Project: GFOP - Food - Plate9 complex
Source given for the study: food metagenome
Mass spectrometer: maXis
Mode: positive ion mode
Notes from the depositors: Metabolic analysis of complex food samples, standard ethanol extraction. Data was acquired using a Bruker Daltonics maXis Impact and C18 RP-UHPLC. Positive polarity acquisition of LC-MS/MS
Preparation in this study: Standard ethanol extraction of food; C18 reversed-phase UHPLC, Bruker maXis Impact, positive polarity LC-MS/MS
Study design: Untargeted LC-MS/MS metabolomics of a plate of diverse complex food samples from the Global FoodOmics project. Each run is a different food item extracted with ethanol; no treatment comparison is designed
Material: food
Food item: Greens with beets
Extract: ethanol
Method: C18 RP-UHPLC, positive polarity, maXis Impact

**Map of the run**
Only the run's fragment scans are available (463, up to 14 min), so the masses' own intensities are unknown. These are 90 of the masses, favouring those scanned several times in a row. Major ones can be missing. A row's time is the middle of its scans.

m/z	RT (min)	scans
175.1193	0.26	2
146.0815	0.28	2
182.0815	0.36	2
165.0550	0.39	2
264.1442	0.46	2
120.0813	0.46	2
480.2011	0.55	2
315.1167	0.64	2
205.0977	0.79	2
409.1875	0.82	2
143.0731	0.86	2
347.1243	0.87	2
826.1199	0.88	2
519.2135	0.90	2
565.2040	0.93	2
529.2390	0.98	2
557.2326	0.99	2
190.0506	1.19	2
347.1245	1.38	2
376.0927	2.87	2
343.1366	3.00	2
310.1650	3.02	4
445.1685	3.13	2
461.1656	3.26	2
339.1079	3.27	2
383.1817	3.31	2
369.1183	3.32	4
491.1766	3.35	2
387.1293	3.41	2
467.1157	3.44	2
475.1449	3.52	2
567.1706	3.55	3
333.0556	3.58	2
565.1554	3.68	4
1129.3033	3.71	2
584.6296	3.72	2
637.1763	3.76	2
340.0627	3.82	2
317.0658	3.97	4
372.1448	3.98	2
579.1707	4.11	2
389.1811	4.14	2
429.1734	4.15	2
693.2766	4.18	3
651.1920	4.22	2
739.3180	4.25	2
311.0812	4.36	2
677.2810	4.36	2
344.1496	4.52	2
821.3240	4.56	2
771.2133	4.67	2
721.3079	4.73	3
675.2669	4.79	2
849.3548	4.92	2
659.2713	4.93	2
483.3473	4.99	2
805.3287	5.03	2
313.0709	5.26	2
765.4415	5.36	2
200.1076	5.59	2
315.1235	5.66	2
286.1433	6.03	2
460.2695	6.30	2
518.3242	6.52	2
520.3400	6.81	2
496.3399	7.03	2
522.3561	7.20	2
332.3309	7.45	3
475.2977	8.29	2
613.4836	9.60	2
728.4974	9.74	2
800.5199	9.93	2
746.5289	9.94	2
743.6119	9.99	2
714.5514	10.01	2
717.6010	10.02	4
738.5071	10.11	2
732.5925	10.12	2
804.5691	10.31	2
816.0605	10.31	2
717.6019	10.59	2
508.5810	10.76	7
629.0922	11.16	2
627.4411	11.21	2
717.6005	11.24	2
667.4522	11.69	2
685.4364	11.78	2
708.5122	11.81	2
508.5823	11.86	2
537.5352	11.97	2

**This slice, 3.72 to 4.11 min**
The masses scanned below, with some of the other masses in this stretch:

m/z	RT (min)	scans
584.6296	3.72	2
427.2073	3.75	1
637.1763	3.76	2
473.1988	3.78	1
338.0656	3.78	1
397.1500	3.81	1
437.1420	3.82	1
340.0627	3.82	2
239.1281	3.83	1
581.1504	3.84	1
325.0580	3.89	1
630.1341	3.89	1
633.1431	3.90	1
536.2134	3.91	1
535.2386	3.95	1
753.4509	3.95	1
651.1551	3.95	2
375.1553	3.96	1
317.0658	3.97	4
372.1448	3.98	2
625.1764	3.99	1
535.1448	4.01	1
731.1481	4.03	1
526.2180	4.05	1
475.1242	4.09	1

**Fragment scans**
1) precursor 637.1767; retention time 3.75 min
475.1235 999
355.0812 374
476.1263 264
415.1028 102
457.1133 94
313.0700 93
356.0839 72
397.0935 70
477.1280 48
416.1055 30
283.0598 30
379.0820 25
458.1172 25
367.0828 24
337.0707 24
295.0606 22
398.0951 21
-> C29H33O16+; most likely C29H32O16 as [M+H]+. No structure assigned.

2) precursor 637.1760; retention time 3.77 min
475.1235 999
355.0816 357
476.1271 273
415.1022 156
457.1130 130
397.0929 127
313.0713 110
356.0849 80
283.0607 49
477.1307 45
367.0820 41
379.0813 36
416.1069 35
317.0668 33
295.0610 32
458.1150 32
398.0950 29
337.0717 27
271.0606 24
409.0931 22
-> Fragment formulas: 475.1235 C23H23O11+, 457.1130 C23H21O10+, 415.1022 C21H19O9+, 355.0816 C19H15O7+. C29H33O16+; most likely C29H32O16 as [M+H]+. No structure assigned. Class: Flavonoids.

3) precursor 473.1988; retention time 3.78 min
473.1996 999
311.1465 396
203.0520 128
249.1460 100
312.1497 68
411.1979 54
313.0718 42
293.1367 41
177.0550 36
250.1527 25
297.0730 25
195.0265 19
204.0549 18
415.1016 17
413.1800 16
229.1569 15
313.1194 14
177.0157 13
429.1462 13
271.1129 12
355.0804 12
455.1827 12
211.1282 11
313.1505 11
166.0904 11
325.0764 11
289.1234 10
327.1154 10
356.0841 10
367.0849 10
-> C20H34NaO11+; most likely C20H34O11 as [M+Na]+. No structure assigned.

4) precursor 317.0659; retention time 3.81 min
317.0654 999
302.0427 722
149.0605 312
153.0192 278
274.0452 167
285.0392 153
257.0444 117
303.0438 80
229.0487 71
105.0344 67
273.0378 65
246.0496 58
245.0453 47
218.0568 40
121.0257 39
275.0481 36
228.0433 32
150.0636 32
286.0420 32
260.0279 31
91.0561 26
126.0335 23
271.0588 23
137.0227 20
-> Ion formula C16H13O7+; adduct and structure open. Class: Flavonoids.

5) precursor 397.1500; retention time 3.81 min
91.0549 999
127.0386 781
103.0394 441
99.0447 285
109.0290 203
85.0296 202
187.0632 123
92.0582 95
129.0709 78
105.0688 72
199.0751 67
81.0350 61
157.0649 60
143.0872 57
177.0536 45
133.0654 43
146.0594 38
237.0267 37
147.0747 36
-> Assigned ions: 127.0386 C6H7O3+, 103.0394 C4H7O3+, 99.0447 C5H7O2+, 91.0549 C7H7+. Ion formula C19H25O9+; adduct and structure open.

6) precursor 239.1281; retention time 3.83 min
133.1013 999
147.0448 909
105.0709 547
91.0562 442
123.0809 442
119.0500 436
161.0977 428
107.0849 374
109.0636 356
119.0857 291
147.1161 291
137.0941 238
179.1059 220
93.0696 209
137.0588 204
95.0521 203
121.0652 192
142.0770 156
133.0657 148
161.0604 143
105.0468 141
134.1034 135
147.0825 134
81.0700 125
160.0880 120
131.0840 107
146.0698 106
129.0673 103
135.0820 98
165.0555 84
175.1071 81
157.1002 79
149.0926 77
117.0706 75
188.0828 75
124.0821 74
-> Neutral losses: C5H8O4 to 107.0849, C6H10O4 to 93.0696. Fragment formulas: 133.1013 C10H13+, 123.0809 C8H11O+, 119.0500 C8H7O+, 105.0709 C8H9+. C13H19O4+; most likely C13H18O4 as [M+H]+. No structure assigned.

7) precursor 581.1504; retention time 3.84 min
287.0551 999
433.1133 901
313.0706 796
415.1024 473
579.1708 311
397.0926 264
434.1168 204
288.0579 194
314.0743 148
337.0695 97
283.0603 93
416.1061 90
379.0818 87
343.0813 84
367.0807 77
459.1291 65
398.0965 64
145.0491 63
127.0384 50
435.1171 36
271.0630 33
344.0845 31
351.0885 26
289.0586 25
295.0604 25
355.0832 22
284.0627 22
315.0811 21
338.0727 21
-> Ion formula C26H29O15+; adduct and structure open.

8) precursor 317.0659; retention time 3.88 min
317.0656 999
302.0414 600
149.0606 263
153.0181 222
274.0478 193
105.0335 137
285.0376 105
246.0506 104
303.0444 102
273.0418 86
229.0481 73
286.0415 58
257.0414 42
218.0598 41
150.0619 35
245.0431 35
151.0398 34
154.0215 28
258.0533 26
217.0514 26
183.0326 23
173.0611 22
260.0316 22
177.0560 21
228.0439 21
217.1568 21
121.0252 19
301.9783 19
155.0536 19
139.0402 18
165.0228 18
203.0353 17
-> Ion formula probably C16H13O7+. This spectrum alone may not be enough to confirm it.

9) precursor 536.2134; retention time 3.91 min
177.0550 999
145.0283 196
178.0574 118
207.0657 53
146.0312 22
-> Fragments: 207.0657 C11H11O4+, 177.0550 C10H9O3+, 145.0283 C9H5O2+. Ion formula C26H34NO11+; adduct and structure open.

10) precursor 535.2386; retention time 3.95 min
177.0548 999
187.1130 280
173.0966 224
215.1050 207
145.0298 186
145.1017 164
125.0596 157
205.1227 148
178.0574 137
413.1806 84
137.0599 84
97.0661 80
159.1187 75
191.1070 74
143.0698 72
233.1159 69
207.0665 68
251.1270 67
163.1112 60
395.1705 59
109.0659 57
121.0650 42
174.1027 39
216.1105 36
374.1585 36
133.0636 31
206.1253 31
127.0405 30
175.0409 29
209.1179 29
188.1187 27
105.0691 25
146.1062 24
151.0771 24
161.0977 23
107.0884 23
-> Low-mass fragments fit 145.1017 C11H13+, 109.0659 C7H9O+. No confident formula. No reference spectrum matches.

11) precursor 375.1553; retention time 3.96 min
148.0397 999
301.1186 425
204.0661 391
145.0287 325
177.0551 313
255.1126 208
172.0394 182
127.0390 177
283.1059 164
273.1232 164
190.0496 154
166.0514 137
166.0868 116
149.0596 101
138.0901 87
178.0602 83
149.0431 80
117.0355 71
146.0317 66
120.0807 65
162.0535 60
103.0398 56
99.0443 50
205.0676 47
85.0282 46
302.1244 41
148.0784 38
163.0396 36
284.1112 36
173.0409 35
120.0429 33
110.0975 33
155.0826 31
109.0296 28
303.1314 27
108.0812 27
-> Fragment formulas: 301.1186 C16H17N2O4+, 204.0661 C11H10NO3+, 148.0397 C8H6NO2+. Ion formula probably C19H23N2O6+.
Chance of each structure for C19H22N2O6 [M+H]+: CCOC(=O)c1c(Cc2[nH]c(C=O)c(C)c2OC(=O)CC)[nH]c(C=O)c1C, p=0.31 | not listed, p=0.69

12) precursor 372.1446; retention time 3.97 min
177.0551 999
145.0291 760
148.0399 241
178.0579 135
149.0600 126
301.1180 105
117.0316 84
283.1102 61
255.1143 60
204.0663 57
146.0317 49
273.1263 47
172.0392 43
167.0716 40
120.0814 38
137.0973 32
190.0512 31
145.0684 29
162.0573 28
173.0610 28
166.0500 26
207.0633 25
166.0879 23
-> C20H22NO6+; most likely C20H21NO6 as [M+H]+. No structure assigned.

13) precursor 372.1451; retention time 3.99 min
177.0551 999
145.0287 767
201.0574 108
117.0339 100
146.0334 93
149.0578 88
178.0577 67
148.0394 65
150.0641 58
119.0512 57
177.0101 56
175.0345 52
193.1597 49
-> Fragments: 177.0551 C10H9O3+, 148.0394 C8H6NO2+, 145.0287 C9H5O2+, 117.0339 C8H5O+. C20H22NO6+; most likely C20H21NO6 as [M+H]+. No structure assigned.

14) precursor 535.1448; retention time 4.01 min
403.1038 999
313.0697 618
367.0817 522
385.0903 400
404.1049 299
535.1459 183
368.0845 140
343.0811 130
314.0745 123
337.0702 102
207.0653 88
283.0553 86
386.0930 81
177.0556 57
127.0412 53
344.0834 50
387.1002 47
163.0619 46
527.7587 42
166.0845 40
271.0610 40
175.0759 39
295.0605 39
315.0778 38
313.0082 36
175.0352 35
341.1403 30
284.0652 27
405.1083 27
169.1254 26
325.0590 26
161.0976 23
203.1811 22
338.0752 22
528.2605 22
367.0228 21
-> Neutral losses: C5H8O4 to 403.1038. C25H27O13+; most likely C25H26O13 as [M+H]+. No structure assigned.

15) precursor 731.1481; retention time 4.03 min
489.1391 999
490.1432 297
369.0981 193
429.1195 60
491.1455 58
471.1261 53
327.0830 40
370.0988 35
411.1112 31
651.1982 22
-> Ion formula probably C28H36NaO19S+.

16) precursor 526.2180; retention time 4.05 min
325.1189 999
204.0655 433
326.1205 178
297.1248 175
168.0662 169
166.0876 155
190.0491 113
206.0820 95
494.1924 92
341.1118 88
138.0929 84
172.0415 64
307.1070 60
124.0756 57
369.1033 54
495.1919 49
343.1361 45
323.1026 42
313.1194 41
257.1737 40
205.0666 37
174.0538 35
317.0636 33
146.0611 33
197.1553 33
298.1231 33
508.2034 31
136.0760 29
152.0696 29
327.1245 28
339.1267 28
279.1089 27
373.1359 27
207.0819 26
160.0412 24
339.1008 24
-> Fragment formulas: 325.1189 C18H17N2O4+, 204.0655 C11H10NO3+. C27H32N3O8+; most likely C27H31N3O8 as [M+H]+. No structure assigned.

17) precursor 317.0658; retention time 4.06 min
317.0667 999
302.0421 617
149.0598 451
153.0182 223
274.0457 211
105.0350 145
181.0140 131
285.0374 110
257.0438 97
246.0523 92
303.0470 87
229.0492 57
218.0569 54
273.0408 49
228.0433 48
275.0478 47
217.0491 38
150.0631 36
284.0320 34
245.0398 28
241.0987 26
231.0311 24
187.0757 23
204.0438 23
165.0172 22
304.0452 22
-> Ion formula C16H13O7+; adduct and structure open. Class: Flavonoids.

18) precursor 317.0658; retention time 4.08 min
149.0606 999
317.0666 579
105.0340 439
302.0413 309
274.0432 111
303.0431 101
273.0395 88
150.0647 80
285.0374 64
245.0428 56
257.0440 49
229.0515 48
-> Ion formula probably C16H13O7+. This spectrum alone may not be enough to confirm it.

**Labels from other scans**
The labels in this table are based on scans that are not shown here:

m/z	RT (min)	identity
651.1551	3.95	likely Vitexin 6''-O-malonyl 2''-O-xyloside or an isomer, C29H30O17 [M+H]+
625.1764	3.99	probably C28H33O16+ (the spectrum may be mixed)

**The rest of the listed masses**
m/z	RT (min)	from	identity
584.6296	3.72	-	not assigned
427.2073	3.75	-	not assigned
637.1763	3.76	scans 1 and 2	probably C29H32O16 [M+H]+
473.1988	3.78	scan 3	probably C20H34O11 [M+Na]+
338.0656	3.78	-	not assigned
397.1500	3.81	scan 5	C19H25O9+
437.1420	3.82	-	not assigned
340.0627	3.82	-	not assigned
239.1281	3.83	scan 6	probably C13H18O4 [M+H]+
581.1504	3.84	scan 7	C26H29O15+
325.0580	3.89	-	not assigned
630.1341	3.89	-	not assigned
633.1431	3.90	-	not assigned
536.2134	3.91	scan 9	C26H34NO11+
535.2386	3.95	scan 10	not assigned
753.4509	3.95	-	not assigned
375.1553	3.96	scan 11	tentatively C19H23N2O6+
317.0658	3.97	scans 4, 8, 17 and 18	C16H13O7+
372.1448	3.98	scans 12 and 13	probably C20H21NO6 [M+H]+
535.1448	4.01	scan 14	probably C25H26O13 [M+H]+
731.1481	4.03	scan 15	tentatively C28H36NaO19S+
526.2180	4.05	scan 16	probably C27H31N3O8 [M+H]+
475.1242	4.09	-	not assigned